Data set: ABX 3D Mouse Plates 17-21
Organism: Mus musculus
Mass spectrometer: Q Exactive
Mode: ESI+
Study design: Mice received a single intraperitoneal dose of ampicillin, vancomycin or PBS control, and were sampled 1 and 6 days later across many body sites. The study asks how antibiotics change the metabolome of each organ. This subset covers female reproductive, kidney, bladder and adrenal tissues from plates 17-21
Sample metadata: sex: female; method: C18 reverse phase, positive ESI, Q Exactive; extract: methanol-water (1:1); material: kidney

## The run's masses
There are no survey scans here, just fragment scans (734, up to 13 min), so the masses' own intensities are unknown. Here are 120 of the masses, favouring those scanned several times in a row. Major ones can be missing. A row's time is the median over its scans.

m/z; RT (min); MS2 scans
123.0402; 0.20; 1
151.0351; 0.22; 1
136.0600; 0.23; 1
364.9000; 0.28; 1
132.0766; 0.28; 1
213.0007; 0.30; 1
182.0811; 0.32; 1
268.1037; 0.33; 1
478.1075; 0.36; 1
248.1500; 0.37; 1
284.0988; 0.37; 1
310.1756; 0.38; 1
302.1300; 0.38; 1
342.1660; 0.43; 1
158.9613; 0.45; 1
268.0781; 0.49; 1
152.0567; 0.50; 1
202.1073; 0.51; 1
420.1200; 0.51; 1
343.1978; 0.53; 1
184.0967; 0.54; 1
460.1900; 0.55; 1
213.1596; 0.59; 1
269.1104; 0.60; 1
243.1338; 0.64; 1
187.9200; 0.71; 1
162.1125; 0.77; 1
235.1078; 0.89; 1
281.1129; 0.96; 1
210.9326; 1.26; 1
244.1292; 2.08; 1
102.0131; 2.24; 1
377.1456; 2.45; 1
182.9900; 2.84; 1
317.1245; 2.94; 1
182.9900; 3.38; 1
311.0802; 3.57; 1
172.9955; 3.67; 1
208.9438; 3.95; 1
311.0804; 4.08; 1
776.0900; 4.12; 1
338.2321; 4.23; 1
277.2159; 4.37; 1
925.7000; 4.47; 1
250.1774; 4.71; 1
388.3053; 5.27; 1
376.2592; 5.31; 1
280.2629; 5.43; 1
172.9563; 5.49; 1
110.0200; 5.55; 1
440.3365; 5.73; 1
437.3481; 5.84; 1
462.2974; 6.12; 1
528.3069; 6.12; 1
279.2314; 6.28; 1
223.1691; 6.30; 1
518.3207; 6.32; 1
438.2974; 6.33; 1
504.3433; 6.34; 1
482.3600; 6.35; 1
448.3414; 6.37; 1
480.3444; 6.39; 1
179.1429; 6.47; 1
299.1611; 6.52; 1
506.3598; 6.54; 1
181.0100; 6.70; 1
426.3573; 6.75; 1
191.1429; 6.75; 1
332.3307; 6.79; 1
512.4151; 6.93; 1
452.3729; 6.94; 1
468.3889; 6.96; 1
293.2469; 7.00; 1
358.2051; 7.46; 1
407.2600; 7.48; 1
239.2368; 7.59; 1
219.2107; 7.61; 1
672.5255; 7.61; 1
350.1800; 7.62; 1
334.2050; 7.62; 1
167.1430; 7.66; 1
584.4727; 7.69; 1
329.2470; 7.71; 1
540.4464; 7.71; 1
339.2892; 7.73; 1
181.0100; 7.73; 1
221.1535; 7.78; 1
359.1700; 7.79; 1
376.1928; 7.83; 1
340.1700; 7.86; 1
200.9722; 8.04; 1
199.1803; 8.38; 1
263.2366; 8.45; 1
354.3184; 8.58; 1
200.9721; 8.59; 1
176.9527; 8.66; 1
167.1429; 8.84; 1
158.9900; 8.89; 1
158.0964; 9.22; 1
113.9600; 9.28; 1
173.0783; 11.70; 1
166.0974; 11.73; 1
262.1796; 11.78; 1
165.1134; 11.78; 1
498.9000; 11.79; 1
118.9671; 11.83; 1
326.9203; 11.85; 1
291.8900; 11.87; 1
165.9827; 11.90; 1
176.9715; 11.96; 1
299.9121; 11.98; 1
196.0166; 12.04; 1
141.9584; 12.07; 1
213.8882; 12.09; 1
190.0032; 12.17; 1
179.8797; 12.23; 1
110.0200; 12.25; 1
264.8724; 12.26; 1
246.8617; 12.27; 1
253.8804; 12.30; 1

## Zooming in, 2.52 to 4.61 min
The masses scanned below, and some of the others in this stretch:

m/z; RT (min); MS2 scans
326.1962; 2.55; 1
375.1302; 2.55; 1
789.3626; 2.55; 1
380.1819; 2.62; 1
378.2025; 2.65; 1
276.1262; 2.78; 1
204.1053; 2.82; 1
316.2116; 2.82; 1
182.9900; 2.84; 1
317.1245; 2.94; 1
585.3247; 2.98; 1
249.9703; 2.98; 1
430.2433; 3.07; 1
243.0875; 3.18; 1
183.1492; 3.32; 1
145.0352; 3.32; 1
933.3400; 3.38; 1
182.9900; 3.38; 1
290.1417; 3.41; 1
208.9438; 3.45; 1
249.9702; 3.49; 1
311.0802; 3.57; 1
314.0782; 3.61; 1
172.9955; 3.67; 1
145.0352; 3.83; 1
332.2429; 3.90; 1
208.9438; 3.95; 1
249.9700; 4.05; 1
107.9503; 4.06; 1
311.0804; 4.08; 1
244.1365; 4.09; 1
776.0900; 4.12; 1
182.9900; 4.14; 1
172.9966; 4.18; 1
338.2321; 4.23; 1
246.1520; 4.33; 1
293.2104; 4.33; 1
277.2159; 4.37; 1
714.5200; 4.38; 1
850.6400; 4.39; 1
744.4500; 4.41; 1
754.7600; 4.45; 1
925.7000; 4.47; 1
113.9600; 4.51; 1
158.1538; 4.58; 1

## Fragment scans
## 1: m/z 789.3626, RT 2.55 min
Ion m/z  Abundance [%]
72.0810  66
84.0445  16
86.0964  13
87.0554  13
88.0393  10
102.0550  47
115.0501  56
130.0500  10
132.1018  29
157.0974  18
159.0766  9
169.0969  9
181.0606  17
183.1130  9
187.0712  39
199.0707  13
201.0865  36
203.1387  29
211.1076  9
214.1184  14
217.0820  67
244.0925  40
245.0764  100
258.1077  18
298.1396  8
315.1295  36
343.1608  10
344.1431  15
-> Likely formula C32H52N8O15 ([M+H]+, ion C32H53N8O15+).
Peak formulas, by exact mass: 344.1431: C26H18N+ | 298.1396: C13H20N3O5+ | 258.1077: C10H16N3O5+ | 245.0764: C9H13N2O6+ | 244.0925: C9H14N3O5+ | 217.0820: C8H13N2O5+ | 214.1184: C9H16N3O3+ | 211.1076: C10H15N2O3+ | 203.1387: C9H19N2O3+ | 201.0865: C8H13N2O4+ | 199.0707: C8H11N2O4+ | 187.0712: C7H11N2O4+ | 183.1130: C9H15N2O2+ | 181.0606: C8H9N2O3+ | 169.0969: C8H13N2O2+ | 159.0766: C6H11N2O3+ | 157.0974: C7H13N2O2+ | 132.1018: C6H14NO2+ | 130.0500: C5H8NO3+ | 115.0501: C4H7N2O2+ | 102.0550: C4H8NO2+ | 88.0393: C3H6NO2+ | 87.0554: C3H7N2O+ | 86.0964: C5H12N+ | 84.0445: C4H6NO+ | 72.0810: C4H10N+

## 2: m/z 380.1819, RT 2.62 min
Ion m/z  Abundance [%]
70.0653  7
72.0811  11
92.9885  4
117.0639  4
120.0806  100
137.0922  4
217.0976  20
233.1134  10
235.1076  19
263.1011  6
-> Likely Phe-Asp-Val, CC(C)C(NC(=O)C(CC(=O)O)NC(=O)C(N)Cc1ccccc1)C(=O)O or a close isomer (C18H25N3O6, [M+H]+). Likely class: Carboxylic acids and derivatives.
Peak formulas, by exact mass: 235.1076: C12H15N2O3+ | 233.1134: C9H17N2O5+ | 217.0976: C12H13N2O2+ | 137.0922: C4H13N2O3+ | 120.0806: C8H10N+ | 72.0811: C4H10N+ | 70.0653: C4H8N+

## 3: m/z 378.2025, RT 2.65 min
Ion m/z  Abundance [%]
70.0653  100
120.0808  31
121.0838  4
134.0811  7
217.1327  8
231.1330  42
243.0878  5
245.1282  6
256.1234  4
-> Likely formula C19H27N3O5 ([M+H]+, ion C19H28N3O5+).
Peak formulas, by exact mass: 245.1282: C14H17N2O2+ | 231.1330: C10H19N2O4+ | 217.1327: C13H17N2O+ | 134.0811: C5H12NO3+ | 120.0808: C8H10N+ | 70.0653: C4H8N+

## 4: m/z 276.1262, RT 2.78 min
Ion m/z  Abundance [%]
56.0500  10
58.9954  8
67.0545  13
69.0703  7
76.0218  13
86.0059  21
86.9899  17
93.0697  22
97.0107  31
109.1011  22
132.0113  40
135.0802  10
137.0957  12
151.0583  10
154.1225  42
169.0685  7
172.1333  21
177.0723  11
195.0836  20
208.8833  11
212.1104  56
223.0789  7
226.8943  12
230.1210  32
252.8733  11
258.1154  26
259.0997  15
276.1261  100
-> Tentatively 2-(7-carboxyheptyl)-1,3-thiazolidine-4-carboxylic acid, O=C(O)CCCCCCCC1NC(C(=O)O)CS1 (C12H21NO4S, [M+H]+). Likely class: Carboxylic acids and derivatives.
Possible structures for C12H21NO4S [M+H]+ (probability): 2-(7-carboxyheptyl)-1,3-thiazolidine-4-carboxylic acid, O=C(O)CCCCCCCC1NC(C(=O)O)CS1 0.68 | other 0.32
Peak formulas, by exact mass: 276.1261: precursor | 259.0997: C12H19O4S+ | 258.1154: C12H20NO3S+ | 230.1210: C11H20NO2S+ | 223.0789: C12H15O2S+ | 212.1104: C11H18NOS+ | 195.0836: C11H15OS+ | 177.0723: C11H13S+ | 172.1333: C9H18NO2+ | 169.0685: C9H13OS+ | 154.1225: C9H16NO+ | 151.0583: C9H11S+ | 137.0957: C9H13O+ | 135.0802: C9H11O+ | 132.0113: C4H6NO2S+ | 109.1011: C8H13+ | 97.0107: C5H5S+ | 93.0697: C7H9+ | 86.9899: C3H3OS+ | 86.0059: C3H4NS+ | 76.0218: C2H6NS+ | 69.0703: C5H9+ | 67.0545: C5H7+ | 58.9954: C2H3S+ | 56.0500: C3H6N+

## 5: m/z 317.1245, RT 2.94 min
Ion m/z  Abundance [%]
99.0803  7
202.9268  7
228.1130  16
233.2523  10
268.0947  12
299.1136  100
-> Likely formula C15H16N4O4 ([M+H]+, ion C15H17N4O4+).
Peak formulas, by exact mass: 299.1136: C15H15N4O3+ | 268.0947: C14H12N4O2+• | 228.1130: C13H14N3O+ | 99.0803: C6H11O+

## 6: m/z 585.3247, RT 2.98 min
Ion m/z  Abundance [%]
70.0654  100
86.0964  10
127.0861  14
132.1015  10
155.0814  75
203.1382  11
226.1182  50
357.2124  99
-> Likely formula C26H44N6O9 ([M+H]+, ion C26H45N6O9+).
Peak formulas, by exact mass: 226.1182: C10H16N3O3+ | 203.1382: C9H19N2O3+ | 155.0814: C7H11N2O2+ | 132.1015: C6H14NO2+ | 127.0861: C6H11N2O+ | 86.0964: C5H12N+ | 70.0654: C4H8N+

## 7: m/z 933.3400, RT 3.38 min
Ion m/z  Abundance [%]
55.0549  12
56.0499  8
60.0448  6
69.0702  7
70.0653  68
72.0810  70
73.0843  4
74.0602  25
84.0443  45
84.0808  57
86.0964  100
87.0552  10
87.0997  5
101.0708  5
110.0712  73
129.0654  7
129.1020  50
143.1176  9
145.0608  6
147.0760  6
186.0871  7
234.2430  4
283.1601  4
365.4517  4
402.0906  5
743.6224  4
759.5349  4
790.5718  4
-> Fragments with one fitting formula: 147.0760 C5H11N2O3+, 145.0608 C5H9N2O3+, 143.1176 C7H15N2O+, 129.1020 C6H13N2O+, 129.0654 C5H9N2O2+, 110.0712 C5H8N3+, 101.0708 C4H9N2O+, 87.0552 C3H7N2O+, 86.0964 C5H12N+, 84.0808 C5H10N+, 84.0443 C4H6NO+, 74.0602 C3H8NO+, 72.0810 C4H10N+, 70.0653 C4H8N+, 69.0702 C5H9+, 60.0448 C2H6NO+, 56.0499 C3H6N+.

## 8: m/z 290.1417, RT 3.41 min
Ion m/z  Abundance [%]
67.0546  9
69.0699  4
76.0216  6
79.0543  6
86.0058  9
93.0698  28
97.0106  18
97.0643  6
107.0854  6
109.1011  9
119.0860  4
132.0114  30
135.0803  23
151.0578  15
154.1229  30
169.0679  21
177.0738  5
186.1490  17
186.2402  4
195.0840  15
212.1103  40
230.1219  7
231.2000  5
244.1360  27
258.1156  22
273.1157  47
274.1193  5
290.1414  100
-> Likely formula C13H23NO4S ([M+H]+, ion C13H24NO4S+).
Possible structures for C13H23NO4S [M+H]+ (probability): COC(=O)CCCCCCCC1NC(C(=O)O)CS1 (in silico) 0.19 | other 0.81
Peak formulas, by exact mass: 290.1414: precursor | 273.1157: C13H21O4S+ | 258.1156: C12H20NO3S+ | 244.1360: C12H22NO2S+ | 212.1103: C11H18NOS+ | 195.0840: C11H15OS+ | 186.1490: C10H20NO2+ | 177.0738: C11H13S+ | 169.0679: C9H13OS+ | 154.1229: C9H16NO+ | 151.0578: C9H11S+ | 135.0803: C9H11O+ | 132.0114: C4H6NO2S+ | 119.0860: C9H11+ | 109.1011: C8H13+ | 107.0854: C8H11+ | 97.0643: C6H9O+ | 97.0106: C5H5S+ | 93.0698: C7H9+ | 86.0058: C3H4NS+ | 79.0543: C6H7+ | 76.0216: C2H6NS+ | 69.0699: C5H9+ | 67.0546: C5H7+

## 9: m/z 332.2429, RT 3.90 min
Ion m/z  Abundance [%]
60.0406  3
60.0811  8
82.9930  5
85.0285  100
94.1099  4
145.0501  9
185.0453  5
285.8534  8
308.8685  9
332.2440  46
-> [M+H]+ of CAR 10:0;O, C17H33NO5 (rule-based lipid annotation).
Peak formulas, by exact mass: 332.2440: precursor | 145.0501: C6H9O4+ | 85.0285: C4H5O2+ | 60.0811: C3H10N+

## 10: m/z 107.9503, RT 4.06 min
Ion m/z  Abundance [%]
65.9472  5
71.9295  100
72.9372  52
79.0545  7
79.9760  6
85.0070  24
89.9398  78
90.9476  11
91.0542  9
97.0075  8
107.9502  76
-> Reads as inorganic or metal-containing ion.

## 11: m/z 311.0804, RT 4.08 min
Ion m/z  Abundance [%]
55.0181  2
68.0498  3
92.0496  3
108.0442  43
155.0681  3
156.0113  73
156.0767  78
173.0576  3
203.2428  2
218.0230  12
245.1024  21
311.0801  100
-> Putatively Sulfadimethoxine (C12H14N4O4S, [M+H]+): COc1cc(NS(=O)(=O)c2ccc(N)cc2)nc(OC)n1.
Peak formulas, by exact mass: 311.0801: precursor | 245.1024: C12H13N4O2+ | 218.0230: C6H8N3O4S+ (*S(=O)(=O)Nc1cc(OC)nc(OC)n1) | 156.0767: C6H10N3O2+ (*Nc1cc(OC)nc(OC)n1) | 156.0113: C6H6NO2S+ (*S(=O)(=O)c1ccc(N)cc1) | 108.0442: C6H6NO+

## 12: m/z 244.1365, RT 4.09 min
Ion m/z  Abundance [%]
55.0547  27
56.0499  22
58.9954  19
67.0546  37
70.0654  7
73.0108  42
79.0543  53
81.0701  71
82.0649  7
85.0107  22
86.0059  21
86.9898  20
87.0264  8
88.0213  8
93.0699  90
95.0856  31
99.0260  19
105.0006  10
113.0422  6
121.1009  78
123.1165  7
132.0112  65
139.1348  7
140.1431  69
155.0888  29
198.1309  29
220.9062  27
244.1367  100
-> Composition C12H22NO2S+; not identified further. Likely class: Carboxylic acids and derivatives.
Peak formulas, by exact mass: 244.1367: precursor | 198.1309: C11H20NS+ | 155.0888: C9H15S+ | 140.1431: C9H18N+ | 132.0112: C4H6NO2S+ | 123.1165: C9H15+ | 121.1009: C9H13+ | 113.0422: C6H9S+ | 105.0006: C3H5O2S+ | 99.0260: C5H7S+ | 95.0856: C7H11+ | 93.0699: C7H9+ | 88.0213: C3H6NS+ | 87.0264: C4H7S+ | 86.9898: C3H3OS+ | 86.0059: C3H4NS+ | 85.0107: C4H5S+ | 82.0649: C5H8N+ | 81.0701: C6H9+ | 79.0543: C6H7+ | 73.0108: C3H5S+ | 70.0654: C4H8N+ | 67.0546: C5H7+ | 58.9954: C2H3S+ | 56.0499: C3H6N+ | 55.0547: C4H7+

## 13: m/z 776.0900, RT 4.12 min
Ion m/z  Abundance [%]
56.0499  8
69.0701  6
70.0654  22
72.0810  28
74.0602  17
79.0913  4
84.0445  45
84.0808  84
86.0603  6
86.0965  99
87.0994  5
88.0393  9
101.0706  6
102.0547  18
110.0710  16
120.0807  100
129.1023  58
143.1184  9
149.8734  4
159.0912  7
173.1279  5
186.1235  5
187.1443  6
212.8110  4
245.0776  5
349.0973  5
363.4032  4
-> Fragments with one fitting formula: 159.0912 C10H11N2+, 143.1184 C7H15N2O+, 129.1023 C6H13N2O+, 120.0807 C8H10N+, 110.0710 C5H8N3+, 102.0547 C4H8NO2+, 101.0706 C4H9N2O+, 88.0393 C3H6NO2+, 86.0965 C5H12N+, 86.0603 C4H8NO+, 84.0808 C5H10N+, 84.0445 C4H6NO+, 74.0602 C3H8NO+, 72.0810 C4H10N+, 70.0654 C4H8N+, 69.0701 C5H9+, 56.0499 C3H6N+.

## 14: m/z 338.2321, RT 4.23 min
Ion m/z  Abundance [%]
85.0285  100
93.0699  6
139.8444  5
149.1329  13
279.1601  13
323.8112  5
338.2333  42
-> Composition C19H32NO4+; not identified further.
Peak formulas, by exact mass: 338.2333: precursor | 149.1329: C11H17+ | 93.0699: C7H9+ | 85.0285: C4H5O2+

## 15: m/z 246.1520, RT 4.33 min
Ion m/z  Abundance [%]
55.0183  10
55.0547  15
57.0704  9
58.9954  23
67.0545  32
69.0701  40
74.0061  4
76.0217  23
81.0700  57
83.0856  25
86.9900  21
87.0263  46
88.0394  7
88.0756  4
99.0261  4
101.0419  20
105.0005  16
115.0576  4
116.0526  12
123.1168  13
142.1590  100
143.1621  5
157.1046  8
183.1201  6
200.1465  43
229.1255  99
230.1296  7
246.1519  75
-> Likely 2-octyl-1,3-thiazolidine-4-carboxylic acid, CCCCCCCCC1NC(C(=O)O)CS1 (C12H23NO2S, [M+H]+).
Possible structures for C12H23NO2S [M+H]+ (probability): 2-octyl-1,3-thiazolidine-4-carboxylic acid, CCCCCCCCC1NC(C(=O)O)CS1 0.70 | other 0.30
Peak formulas, by exact mass: 246.1519: precursor | 229.1255: C12H21O2S+ | 200.1465: C11H22NS+ | 183.1201: C11H19S+ | 157.1046: C9H17S+ | 142.1590: C9H20N+ | 123.1168: C9H15+ | 116.0526: C5H10NS+ | 105.0005: C3H5O2S+ | 101.0419: C5H9S+ | 99.0261: C5H7S+ | 88.0756: C4H10NO+ | 88.0394: C3H6NO2+ | 87.0263: C4H7S+ | 86.9900: C3H3OS+ | 83.0856: C6H11+ | 81.0700: C6H9+ | 76.0217: C2H6NS+ | 74.0061: C2H4NS+ | 69.0701: C5H9+ | 67.0545: C5H7+ | 58.9954: C2H3S+ | 57.0704: C4H9+ (*CCCC) | 55.0547: C4H7+ | 55.0183: C3H3O+

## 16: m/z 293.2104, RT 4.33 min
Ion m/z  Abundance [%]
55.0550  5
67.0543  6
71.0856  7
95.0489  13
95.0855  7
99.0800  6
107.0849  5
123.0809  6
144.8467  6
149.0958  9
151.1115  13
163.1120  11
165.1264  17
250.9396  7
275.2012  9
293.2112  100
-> Composition C18H29O3+; not identified further.
Peak formulas, by exact mass: 293.2112: precursor | 275.2012: C18H27O2+ | 165.1264: C11H17O+ | 163.1120: C11H15O+ | 151.1115: C10H15O+ | 149.0958: C10H13O+ | 123.0809: C8H11O+ | 107.0849: C8H11+ | 99.0800: C6H11O+ | 95.0855: C7H11+ | 95.0489: C6H7O+ | 71.0856: C5H11+ | 67.0543: C5H7+ | 55.0550: C4H7+

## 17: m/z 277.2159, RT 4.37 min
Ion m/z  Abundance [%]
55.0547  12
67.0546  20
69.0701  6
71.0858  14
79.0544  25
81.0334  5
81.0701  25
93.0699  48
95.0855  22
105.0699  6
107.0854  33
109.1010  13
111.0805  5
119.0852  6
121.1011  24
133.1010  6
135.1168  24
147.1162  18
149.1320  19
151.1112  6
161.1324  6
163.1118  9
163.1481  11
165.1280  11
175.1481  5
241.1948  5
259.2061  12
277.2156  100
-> Composition C18H29O2+; not identified further.
Peak formulas, by exact mass: 277.2156: precursor | 259.2061: C18H27O+ | 241.1948: C18H25+ | 175.1481: C13H19+ | 165.1280: C11H17O+ | 163.1481: C12H19+ | 163.1118: C11H15O+ | 161.1324: C12H17+ | 151.1112: C10H15O+ | 149.1320: C11H17+ | 147.1162: C11H15+ | 135.1168: C10H15+ | 133.1010: C10H13+ | 121.1011: C9H13+ | 119.0852: C9H11+ | 111.0805: C7H11O+ | 109.1010: C8H13+ | 107.0854: C8H11+ | 105.0699: C8H9+ | 95.0855: C7H11+ | 93.0699: C7H9+ | 81.0701: C6H9+ | 81.0334: C5H5O+ | 79.0544: C6H7+ | 71.0858: C5H11+ | 69.0701: C5H9+ | 67.0546: C5H7+ | 55.0547: C4H7+

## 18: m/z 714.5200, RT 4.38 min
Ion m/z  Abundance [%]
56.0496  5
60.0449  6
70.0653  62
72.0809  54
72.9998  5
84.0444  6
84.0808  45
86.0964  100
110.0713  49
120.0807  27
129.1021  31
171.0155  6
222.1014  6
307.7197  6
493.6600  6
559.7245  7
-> Fragments with one fitting formula: 129.1021 C6H13N2O+, 120.0807 C8H10N+, 110.0713 C5H8N3+, 86.0964 C5H12N+, 84.0808 C5H10N+, 84.0444 C4H6NO+, 72.0809 C4H10N+, 70.0653 C4H8N+, 60.0449 C2H6NO+, 56.0496 C3H6N+. Tentative formulas, best first: C45H68N3O4+, score 0.24.

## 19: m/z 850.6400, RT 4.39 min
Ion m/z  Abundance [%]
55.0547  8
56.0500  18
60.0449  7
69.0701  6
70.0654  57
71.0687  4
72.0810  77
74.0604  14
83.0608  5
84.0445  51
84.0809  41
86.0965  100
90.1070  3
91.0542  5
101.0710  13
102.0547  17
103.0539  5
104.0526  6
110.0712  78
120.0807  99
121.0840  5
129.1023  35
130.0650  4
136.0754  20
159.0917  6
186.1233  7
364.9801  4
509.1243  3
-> Fragments with one fitting formula: 159.0917 C10H11N2+, 136.0754 C8H10NO+, 129.1023 C6H13N2O+, 120.0807 C8H10N+, 110.0712 C5H8N3+, 103.0539 C8H7+, 102.0547 C4H8NO2+, 101.0710 C4H9N2O+, 86.0965 C5H12N+, 84.0809 C5H10N+, 84.0445 C4H6NO+, 74.0604 C3H8NO+, 72.0810 C4H10N+, 70.0654 C4H8N+, 69.0701 C5H9+, 60.0449 C2H6NO+, 56.0500 C3H6N+, 55.0547 C4H7+.

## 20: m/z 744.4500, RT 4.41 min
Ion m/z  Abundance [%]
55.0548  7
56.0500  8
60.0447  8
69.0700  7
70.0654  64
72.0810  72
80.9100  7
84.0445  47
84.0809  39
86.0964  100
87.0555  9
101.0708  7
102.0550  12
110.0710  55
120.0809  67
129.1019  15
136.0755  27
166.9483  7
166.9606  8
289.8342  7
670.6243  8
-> Fragments with one fitting formula: 136.0755 C8H10NO+, 129.1019 C6H13N2O+, 120.0809 C8H10N+, 110.0710 C5H8N3+, 102.0550 C4H8NO2+, 101.0708 C4H9N2O+, 87.0555 C3H7N2O+, 86.0964 C5H12N+, 84.0809 C5H10N+, 84.0445 C4H6NO+, 72.0810 C4H10N+, 70.0654 C4H8N+, 69.0700 C5H9+, 60.0447 C2H6NO+, 56.0500 C3H6N+, 55.0548 C4H7+. Tentative formulas, best first: C34H62N7O11+, score 0.10.

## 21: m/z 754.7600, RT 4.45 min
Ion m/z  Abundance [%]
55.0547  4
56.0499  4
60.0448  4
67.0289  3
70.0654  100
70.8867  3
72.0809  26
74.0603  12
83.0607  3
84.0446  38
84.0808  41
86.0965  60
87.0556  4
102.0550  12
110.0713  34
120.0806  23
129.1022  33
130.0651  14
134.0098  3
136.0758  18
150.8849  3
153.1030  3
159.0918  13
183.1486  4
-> Fragments with one fitting formula: 159.0918 C10H11N2+, 136.0758 C8H10NO+, 130.0651 C9H8N+, 129.1022 C6H13N2O+, 120.0806 C8H10N+, 110.0713 C5H8N3+, 102.0550 C4H8NO2+, 86.0965 C5H12N+, 84.0808 C5H10N+, 84.0446 C4H6NO+, 74.0603 C3H8NO+, 72.0809 C4H10N+, 70.0654 C4H8N+.

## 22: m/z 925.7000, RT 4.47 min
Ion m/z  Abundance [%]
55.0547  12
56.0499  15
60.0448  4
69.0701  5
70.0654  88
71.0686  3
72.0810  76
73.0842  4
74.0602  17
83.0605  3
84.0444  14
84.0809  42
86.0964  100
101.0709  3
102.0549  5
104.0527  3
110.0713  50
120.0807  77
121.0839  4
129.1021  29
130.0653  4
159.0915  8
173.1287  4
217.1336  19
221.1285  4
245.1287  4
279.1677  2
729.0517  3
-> Fragments with one fitting formula: 159.0915 C10H11N2+, 129.1021 C6H13N2O+, 120.0807 C8H10N+, 110.0713 C5H8N3+, 86.0964 C5H12N+, 84.0809 C5H10N+, 84.0444 C4H6NO+, 74.0602 C3H8NO+, 72.0810 C4H10N+, 70.0654 C4H8N+, 69.0701 C5H9+, 56.0499 C3H6N+, 55.0547 C4H7+.

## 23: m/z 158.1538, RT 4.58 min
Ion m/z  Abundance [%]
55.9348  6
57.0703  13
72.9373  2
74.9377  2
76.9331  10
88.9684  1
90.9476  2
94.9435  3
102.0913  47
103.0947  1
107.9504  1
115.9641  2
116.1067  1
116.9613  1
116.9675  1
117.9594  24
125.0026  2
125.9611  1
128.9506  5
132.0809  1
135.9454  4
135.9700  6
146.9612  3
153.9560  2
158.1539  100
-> Likely formula C9H19NO ([M+H]+, ion C9H20NO+).
Peak formulas, by exact mass: 158.1539: precursor | 102.0913: C5H12NO+ | 57.0703: C4H9+

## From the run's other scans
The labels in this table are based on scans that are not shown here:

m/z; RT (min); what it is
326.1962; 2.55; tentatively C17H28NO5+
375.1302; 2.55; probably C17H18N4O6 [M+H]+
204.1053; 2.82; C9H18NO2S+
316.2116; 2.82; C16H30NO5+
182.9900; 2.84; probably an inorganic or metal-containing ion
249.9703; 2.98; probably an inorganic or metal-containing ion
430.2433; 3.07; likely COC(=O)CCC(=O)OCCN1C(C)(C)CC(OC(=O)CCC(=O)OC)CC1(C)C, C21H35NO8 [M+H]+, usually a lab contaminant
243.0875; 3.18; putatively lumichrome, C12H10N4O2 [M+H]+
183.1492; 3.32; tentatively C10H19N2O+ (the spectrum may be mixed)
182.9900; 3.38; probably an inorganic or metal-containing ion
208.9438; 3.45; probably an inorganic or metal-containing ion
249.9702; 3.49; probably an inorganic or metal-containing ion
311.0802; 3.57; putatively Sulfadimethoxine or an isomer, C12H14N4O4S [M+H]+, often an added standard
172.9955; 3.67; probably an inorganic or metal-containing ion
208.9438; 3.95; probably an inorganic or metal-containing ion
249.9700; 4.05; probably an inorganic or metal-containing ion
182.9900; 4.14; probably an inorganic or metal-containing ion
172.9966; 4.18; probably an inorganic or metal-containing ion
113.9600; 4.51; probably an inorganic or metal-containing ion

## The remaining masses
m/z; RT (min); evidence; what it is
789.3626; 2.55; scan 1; probably C32H52N8O15 [M+H]+
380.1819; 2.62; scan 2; likely Phe-Asp-Val or an isomer, C18H25N3O6 [M+H]+
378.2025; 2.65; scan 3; probably C19H27N3O5 [M+H]+
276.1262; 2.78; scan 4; tentatively 2-(7-carboxyheptyl)-1,3-thiazolidine-4-carboxylic acid, C12H21NO4S [M+H]+
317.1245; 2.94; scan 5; probably C15H16N4O4 [M+H]+
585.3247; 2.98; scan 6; probably C26H44N6O9 [M+H]+
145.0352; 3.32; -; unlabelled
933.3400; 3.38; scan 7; unlabelled
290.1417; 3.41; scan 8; probably C13H23NO4S [M+H]+
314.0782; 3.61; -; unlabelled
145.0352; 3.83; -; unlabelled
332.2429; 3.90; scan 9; CAR 10:0;O, C17H33NO5 [M+H]+
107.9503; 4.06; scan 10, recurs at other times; probably an inorganic or metal-containing ion (perhaps background, or a peak's tail)
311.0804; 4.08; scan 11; putatively Sulfadimethoxine, C12H14N4O4S [M+H]+, often an added standard
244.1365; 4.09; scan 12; C12H22NO2S+
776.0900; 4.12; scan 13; unlabelled
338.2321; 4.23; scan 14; C19H32NO4+
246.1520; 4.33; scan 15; likely 2-octyl-1,3-thiazolidine-4-carboxylic acid, C12H23NO2S [M+H]+
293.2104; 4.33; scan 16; C18H29O3+
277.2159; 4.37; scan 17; C18H29O2+
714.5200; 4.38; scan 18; unlabelled
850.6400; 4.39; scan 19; unlabelled
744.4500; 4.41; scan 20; unlabelled
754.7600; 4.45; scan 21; unlabelled
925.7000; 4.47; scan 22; unlabelled
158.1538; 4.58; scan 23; probably C9H19NO [M+H]+